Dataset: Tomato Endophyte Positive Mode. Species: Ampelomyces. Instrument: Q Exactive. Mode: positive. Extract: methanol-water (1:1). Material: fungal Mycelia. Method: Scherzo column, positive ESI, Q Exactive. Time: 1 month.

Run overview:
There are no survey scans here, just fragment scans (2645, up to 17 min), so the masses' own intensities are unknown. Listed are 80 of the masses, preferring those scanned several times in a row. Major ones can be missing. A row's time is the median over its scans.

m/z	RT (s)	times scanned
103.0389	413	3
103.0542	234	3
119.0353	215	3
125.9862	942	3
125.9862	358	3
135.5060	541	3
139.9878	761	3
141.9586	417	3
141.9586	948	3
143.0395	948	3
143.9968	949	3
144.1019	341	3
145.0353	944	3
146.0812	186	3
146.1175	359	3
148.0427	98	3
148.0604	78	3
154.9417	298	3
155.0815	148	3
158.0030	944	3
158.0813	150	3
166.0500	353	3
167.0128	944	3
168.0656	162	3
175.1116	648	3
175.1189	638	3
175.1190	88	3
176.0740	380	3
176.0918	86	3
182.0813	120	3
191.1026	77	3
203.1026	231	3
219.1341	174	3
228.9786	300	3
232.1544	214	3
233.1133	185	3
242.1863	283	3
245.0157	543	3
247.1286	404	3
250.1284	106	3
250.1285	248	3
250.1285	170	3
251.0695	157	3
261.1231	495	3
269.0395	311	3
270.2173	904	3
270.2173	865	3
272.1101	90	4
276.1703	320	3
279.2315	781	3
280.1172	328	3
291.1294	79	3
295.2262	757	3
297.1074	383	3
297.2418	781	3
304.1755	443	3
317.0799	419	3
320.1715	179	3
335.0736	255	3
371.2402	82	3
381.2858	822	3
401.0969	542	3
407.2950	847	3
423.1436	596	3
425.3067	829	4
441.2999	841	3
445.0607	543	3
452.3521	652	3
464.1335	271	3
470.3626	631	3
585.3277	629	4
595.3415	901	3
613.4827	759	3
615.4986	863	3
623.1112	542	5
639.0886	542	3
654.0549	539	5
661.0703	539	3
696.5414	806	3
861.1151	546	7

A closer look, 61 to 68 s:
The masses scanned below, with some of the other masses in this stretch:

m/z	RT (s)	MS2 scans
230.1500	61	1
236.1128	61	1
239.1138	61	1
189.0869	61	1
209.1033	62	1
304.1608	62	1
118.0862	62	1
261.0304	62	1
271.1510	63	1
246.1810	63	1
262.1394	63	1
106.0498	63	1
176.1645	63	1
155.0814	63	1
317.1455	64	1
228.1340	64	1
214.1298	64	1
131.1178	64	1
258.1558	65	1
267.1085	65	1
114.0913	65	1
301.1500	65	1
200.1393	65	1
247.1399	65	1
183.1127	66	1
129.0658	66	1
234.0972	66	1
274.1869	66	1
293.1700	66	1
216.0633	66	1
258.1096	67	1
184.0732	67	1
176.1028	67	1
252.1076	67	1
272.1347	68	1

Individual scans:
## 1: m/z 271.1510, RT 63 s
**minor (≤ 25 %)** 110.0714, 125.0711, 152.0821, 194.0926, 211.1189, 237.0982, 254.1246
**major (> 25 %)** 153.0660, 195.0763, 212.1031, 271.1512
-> Ion C10H19N6O3+, likely [M+H]+ of C10H18N6O3; structure open.
Peak formulas, by exact mass:
271.1512 precursor
254.1246 C10H16N5O3+ (NH3 lost)
212.1031 C9H14N3O3+ (CH5N3 lost)
211.1189 C9H15N4O2+ (CH4N2O lost)
194.0926 C9H12N3O2+ (CH7N3O lost)
153.0660 C7H9N2O2+
152.0821 C7H10N3O+
125.0711 C6H9N2O+
110.0714 C5H8N3+

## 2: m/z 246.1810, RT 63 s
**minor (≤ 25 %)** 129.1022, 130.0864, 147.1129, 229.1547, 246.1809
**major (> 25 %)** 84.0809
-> Ion C11H24N3O3+, likely [M+H]+ of C11H23N3O3; structure open. Class: Carboxylic acids and derivatives.
Peak formulas, by exact mass:
246.1809 precursor
229.1547 C11H21N2O3+ (NH3 lost)
147.1129 C6H15N2O2+ (C5H9NO lost)
130.0864 C6H12NO2+
129.1022 C6H13N2O+
84.0809 C5H10N+

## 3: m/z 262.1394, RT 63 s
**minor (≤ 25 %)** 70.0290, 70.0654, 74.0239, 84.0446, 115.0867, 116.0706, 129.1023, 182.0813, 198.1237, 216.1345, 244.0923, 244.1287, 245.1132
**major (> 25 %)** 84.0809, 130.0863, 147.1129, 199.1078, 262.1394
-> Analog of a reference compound (NC(CCCCNC(=O)CCC(N)C(=O)O)C(=O)O); mass difference -14.0157, -CH2. That gives C10H19N3O5 ([M+H]+). The link is tentative.
Peak formulas, by exact mass:
262.1394 precursor
245.1132 C10H17N2O5+ (NH3 lost)
244.1287 C10H18N3O4+ (H2O lost)
199.1078 C9H15N2O3+ (CH5NO2 lost)
147.1129 C6H15N2O2+
130.0863 C6H12NO2+
129.1023 C6H13N2O+
116.0706 C5H10NO2+
115.0867 C5H11N2O+
84.0809 C5H10N+
84.0446 C4H6NO+
70.0654 C4H8N+
70.0290 C3H4NO+

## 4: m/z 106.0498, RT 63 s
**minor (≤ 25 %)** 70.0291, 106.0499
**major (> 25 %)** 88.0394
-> Ion C3H8NO3+, likely [M+H]+ of C3H7NO3; structure open.
Ranked candidates for C3H7NO3 [M+H]+:
SERINE, NC(CO)C(=O)O, p=9%
3,3-dihydroxypropanamide, NC(=O)CC(O)O, p=5%
something else, p=86%
Peak formulas, by exact mass:
106.0499 precursor
88.0394 C3H6NO2+ (H2O lost)
70.0291 C3H4NO+ (2 H2O lost)

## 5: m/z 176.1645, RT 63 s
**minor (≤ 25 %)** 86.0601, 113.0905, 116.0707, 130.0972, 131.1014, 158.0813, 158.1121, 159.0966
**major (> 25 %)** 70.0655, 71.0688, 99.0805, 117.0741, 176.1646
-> Ion formula probably C9H22NO2+.

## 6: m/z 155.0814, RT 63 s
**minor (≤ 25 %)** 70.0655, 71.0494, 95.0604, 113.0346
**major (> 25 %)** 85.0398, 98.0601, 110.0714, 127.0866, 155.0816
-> Composition C7H11N2O2+; not identified further. May be an in-source fragment.
Peak formulas, by exact mass:
155.0816 precursor
127.0866 C6H11N2O+ (CO lost)
113.0346 C4H5N2O2+ (C3H6 lost)
98.0601 C5H8NO+ (C2H3NO lost)
95.0604 C5H7N2+ (C2H4O2 lost)
85.0398 C3H5N2O+ (C4H6O lost)
71.0494 C4H7O+ (C3H4N2O lost)
70.0655 C4H8N+ (C3H3NO2 lost)

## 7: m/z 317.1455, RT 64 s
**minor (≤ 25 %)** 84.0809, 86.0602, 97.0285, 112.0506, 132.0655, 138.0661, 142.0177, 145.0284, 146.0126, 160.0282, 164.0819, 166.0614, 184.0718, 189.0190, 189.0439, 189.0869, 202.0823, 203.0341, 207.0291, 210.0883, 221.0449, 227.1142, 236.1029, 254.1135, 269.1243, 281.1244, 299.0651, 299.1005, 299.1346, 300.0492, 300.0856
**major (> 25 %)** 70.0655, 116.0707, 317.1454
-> Composition C12H21N4O6+; not identified further.
Peak formulas, by exact mass:
317.1454 precursor
299.1346 C12H19N4O5+ (H2O lost)
281.1244 C12H17N4O4+ (2 H2O lost)
269.1243 C11H17N4O4+ (CH4O2 lost)
254.1135 C11H16N3O4+ (CH5NO2 lost)
236.1029 C11H14N3O3+
227.1142 C9H15N4O3+ (C3H6O3 lost)
210.0883 C9H12N3O3+
202.0823 C7H12N3O4+
189.0869 C7H13N2O4+
184.0718 C7H10N3O3+
166.0614 C7H8N3O2+
164.0819 C8H10N3O+
145.0284 C9H5O2+
138.0661 C6H8N3O+
132.0655 C5H10NO3+
116.0707 C5H10NO2+
112.0506 C4H6N3O+
97.0285 C5H5O2+
86.0602 C4H8NO+
84.0809 C5H10N+
70.0655 C4H8N+

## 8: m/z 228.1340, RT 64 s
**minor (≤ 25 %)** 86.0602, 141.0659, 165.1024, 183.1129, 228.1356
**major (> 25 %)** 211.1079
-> Composition C10H18N3O3+; not identified further.
Peak formulas, by exact mass:
228.1356 precursor
211.1079 C10H15N2O3+ (NH3 lost)
183.1129 C9H15N2O2+ (CH3NO lost)
165.1024 C9H13N2O+ (CH5NO2 lost)
141.0659 C6H9N2O2+ (C4H9NO lost)
86.0602 C4H8NO+

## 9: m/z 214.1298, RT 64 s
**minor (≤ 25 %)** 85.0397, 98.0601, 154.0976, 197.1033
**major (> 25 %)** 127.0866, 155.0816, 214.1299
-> Composition C8H16N5O2+; not identified further. Class: Carboxylic acids and derivatives.
Peak formulas, by exact mass:
214.1299 precursor
197.1033 C8H13N4O2+ (NH3 lost)
155.0816 C7H11N2O2+ (CH5N3 lost)
154.0976 C7H12N3O+ (CH4N2O lost)
127.0866 C6H11N2O+ (C2H5N3O lost)
98.0601 C5H8NO+
85.0397 C3H5N2O+

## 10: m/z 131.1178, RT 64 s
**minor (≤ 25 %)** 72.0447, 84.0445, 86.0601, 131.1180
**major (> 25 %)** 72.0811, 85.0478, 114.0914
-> [M+H]+ of C6H14N2O; best candidate, uncertain: N-acetylputrescine, CC(=O)NCCCCN.
Ranked candidates for C6H14N2O [M+H]+:
N-acetylputrescine, CC(=O)NCCCCN, p=52%
something else, p=48%
Peak formulas, by exact mass:
131.1180 precursor
114.0914 C6H12NO+ (NH3 lost)
86.0601 C4H8NO+ (C2H7N lost)
72.0811 C4H10N+ (C2H5NO lost)
72.0447 C3H6NO+ (C3H9N lost)

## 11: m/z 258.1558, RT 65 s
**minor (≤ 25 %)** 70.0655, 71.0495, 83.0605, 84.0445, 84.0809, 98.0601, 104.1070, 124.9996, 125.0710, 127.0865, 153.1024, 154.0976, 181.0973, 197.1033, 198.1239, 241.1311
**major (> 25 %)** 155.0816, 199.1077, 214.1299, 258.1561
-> Ion C10H20N5O3+, likely [M+H]+ of C10H19N5O3; structure open.
Ranked candidates for C10H19N5O3 [M+H]+:
CC(O)C1NC(=O)C(CCCNC(=N)N)NC1=O (in silico), p=16%
something else, p=84%
Peak formulas, by exact mass:
258.1561 precursor
214.1299 C8H16N5O2+ (C2H4O lost)
199.1077 C9H15N2O3+ (CH5N3 lost)
198.1239 C9H16N3O2+ (CH4N2O lost)
197.1033 C8H13N4O2+ (C2H7NO lost)
181.0973 C9H13N2O2+ (CH7N3O lost)
155.0816 C7H11N2O2+
154.0976 C7H12N3O+
153.1024 C8H13N2O+
127.0865 C6H11N2O+
125.0710 C6H9N2O+
104.1070 C5H14NO+
98.0601 C5H8NO+
84.0809 C5H10N+
84.0445 C4H6NO+
83.0605 C4H7N2+
71.0495 C4H7O+
70.0655 C4H8N+

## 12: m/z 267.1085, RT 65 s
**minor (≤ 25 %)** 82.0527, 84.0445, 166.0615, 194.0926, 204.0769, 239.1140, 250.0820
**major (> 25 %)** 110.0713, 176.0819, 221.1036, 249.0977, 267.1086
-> Tentatively O=C1CCC(C(=O)NC(Cc2cnc[nH]2)C(=O)O)N1 or a related isomer (C11H14N4O4, [M+H]+). Class: Carboxylic acids and derivatives.
Peak formulas, by exact mass:
267.1086 precursor
250.0820 C11H12N3O4+ (NH3 lost)
249.0977 C11H13N4O3+ (H2O lost)
239.1140 C10H15N4O3+ (CO lost)
221.1036 C10H13N4O2+ (CH2O2 lost)
204.0769 C10H10N3O2+ (CH5NO2 lost)
194.0926 C9H12N3O2+ (C2H3NO2 lost)
176.0819 C9H10N3O+ (C2H5NO3 lost)
166.0615 C7H8N3O2+
110.0713 C5H8N3+
84.0445 C4H6NO+

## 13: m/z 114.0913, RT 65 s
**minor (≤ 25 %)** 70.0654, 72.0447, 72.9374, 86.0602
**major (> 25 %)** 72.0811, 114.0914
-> Elutes with scan 10, and together they fit one molecule, C6H14N2O, as [M+H]+ there and [M+H-NH3]+ here. That would make the ion C6H12NO+.
Ranked candidates:
N-acetylpyrrolidine, CC(=O)N1CCCC1 as [M+H]+, p=6%
N-(4-hydroxybutyl)acetamide, CC(=O)NCCCCO as [M+H-H2O]+, p=4%
something else, p=90%
Peak formulas, by exact mass:
114.0914 precursor
86.0602 C4H8NO+ (C2H4 lost)
72.0811 C4H10N+ (C2H2O lost)
72.0447 C3H6NO+ (C3H6 lost)
70.0654 C4H8N+ (C2H4O lost)

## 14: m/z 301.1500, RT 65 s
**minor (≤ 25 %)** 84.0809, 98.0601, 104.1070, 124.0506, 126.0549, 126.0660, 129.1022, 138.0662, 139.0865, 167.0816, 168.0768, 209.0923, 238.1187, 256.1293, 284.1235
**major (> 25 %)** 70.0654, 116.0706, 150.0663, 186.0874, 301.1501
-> Composition C12H21N4O5+; not identified further.
Peak formulas, by exact mass:
301.1501 precursor
284.1235 C12H18N3O5+ (NH3 lost)
256.1293 C11H18N3O4+ (CH3NO lost)
238.1187 C11H16N3O3+ (CH5NO2 lost)
209.0923 C10H13N2O3+ (C2H8N2O2 lost)
186.0874 C7H12N3O3+
168.0768 C7H10N3O2+
167.0816 C8H11N2O2+
150.0663 C7H8N3O+
139.0865 C7H11N2O+
138.0662 C6H8N3O+
129.1022 C6H13N2O+
126.0660 C5H8N3O+
126.0549 C6H8NO2+
124.0506 C5H6N3O+
116.0706 C5H10NO2+
104.1070 C5H14NO+
98.0601 C5H8NO+
84.0809 C5H10N+
70.0654 C4H8N+

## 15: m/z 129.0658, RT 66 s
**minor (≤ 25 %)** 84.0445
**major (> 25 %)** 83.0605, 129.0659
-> Composition C5H9N2O2+; not identified further. Class: Carboxylic acids and derivatives. A better scan would help confirm this.
Peak formulas, by exact mass:
129.0659 precursor
84.0445 C4H6NO+ (CH3NO lost)
83.0605 C4H7N2+ (CH2O2 lost)

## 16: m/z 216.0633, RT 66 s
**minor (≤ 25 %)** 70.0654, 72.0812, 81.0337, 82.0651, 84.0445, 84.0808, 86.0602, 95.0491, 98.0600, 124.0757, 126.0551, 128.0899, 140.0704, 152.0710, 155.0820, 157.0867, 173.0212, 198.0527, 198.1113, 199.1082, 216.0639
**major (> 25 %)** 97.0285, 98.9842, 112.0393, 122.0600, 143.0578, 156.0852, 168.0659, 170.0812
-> [M+H]+ of C5H14NO6P, probably glycerol-3-phosphoethanolamine, NCCOP(=O)(O)OCC(O)CO. A better scan would help confirm this.
Ranked candidates for C5H14NO6P [M+H]+:
glycerol-3-phosphoethanolamine, NCCOP(=O)(O)OCC(O)CO, p=85%
something else, p=15%
Peak formulas, by exact mass:
216.0639 precursor
198.0527 C5H13NO5P+ (H2O lost)
173.0212 C3H10O6P+ (C2H5N lost)
112.0393 C5H6NO2+
98.9842 H4O4P+
98.0600 C5H8NO+
97.0285 C5H5O2+
86.0602 C4H8NO+
84.0808 C5H10N+
84.0445 C4H6NO+
82.0651 C5H8N+
81.0337 C5H5O+
72.0812 C4H10N+
70.0654 C4H8N+

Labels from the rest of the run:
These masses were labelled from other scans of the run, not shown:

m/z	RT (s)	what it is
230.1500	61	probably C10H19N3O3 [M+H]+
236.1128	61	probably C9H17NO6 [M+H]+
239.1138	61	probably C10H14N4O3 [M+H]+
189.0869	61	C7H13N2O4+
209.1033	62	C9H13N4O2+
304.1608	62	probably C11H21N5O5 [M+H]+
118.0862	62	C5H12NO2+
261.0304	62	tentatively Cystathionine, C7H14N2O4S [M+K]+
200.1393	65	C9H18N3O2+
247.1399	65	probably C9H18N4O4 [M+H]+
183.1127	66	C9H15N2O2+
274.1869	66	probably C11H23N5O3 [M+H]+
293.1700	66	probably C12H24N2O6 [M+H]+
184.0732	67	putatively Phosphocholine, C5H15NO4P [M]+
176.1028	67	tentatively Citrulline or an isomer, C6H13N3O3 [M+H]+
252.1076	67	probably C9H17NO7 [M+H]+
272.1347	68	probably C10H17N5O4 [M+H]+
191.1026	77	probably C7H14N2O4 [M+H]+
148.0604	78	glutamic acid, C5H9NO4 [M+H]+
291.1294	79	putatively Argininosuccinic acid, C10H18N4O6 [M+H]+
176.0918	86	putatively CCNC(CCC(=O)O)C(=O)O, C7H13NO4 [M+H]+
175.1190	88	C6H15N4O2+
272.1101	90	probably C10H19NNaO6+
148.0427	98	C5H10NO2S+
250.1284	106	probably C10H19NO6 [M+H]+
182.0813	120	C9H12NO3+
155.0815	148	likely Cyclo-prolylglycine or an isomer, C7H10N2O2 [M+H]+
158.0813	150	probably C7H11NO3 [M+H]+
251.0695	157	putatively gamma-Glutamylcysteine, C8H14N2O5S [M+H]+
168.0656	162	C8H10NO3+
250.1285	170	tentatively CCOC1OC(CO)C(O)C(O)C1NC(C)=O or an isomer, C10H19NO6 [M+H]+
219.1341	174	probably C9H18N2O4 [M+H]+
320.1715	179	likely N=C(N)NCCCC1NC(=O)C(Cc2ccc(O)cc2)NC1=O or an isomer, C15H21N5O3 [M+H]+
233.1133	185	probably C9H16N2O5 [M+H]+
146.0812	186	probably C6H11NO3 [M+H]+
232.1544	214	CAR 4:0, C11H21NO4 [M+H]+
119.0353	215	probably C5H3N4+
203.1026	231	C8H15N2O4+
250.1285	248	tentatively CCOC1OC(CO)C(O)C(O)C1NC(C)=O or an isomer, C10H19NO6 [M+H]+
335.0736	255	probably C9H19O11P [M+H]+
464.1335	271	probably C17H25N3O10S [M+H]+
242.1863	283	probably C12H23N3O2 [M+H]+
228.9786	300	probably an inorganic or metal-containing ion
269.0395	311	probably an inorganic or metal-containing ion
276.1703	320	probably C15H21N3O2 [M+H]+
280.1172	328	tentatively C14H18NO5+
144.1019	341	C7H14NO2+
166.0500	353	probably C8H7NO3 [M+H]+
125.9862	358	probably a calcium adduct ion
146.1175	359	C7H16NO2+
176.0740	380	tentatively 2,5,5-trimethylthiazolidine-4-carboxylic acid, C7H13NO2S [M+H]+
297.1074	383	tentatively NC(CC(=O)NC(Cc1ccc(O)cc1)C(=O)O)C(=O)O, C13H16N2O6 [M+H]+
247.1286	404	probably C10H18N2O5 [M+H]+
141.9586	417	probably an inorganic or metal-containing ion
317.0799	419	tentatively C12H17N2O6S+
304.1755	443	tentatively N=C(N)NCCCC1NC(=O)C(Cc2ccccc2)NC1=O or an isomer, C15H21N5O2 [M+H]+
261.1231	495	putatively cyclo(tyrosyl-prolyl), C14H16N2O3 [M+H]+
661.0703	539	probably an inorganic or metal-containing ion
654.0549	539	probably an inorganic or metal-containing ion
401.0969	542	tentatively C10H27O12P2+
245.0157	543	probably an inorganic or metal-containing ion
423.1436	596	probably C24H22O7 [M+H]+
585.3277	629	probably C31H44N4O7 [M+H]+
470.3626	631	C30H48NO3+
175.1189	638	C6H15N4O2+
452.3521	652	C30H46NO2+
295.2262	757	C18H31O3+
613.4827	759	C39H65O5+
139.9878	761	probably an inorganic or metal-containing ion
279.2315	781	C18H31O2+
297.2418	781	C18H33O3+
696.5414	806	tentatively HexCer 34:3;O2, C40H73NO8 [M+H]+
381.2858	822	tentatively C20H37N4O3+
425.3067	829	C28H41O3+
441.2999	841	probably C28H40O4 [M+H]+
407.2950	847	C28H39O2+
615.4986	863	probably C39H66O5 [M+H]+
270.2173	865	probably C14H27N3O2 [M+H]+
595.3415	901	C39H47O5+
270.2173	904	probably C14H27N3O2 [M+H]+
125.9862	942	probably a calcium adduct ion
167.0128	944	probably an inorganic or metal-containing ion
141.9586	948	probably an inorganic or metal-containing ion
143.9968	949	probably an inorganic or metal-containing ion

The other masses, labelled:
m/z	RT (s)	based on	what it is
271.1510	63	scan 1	probably C10H18N6O3 [M+H]+
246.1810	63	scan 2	probably C11H23N3O3 [M+H]+
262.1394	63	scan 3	probably C10H19N3O5 [M+H]+
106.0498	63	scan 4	probably C3H7NO3 [M+H]+
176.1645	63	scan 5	tentatively C9H22NO2+
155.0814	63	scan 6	C7H11N2O2+
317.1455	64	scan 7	C12H21N4O6+
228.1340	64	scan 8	C10H18N3O3+
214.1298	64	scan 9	C8H16N5O2+
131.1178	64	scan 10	tentatively N-acetylputrescine, C6H14N2O [M+H]+
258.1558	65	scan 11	probably C10H19N5O3 [M+H]+
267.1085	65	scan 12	tentatively O=C1CCC(C(=O)NC(Cc2cnc[nH]2)C(=O)O)N1 or an isomer, C11H14N4O4 [M+H]+
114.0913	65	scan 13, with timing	probably [M+H-NH3]+ of the molecule that gives 131.1178 (tentatively N-acetylputrescine)
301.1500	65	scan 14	C12H21N4O5+
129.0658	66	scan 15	probably C5H9N2O2+
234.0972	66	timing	probably [M+H-H2O]+ of the molecule that gives 252.1076 (C9H17NO7)
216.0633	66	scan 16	likely glycerol-3-phosphoethanolamine, C5H14NO6P [M+H]+
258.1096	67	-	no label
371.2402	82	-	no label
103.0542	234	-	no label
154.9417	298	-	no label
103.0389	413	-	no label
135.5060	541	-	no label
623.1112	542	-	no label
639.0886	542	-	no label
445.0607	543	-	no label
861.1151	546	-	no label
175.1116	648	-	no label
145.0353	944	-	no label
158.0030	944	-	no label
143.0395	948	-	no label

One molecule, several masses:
- At 64 s, 2 masses probably come from one molecule, tentatively N-acetylputrescine (C6H14N2O): 131.1178 [M+H]+ and 114.0913 [M+H-NH3]+.
- At 67 s, 2 masses probably come from one molecule, C9H17NO7: 252.1076 [M+H]+ and 234.0972 [M+H-H2O]+.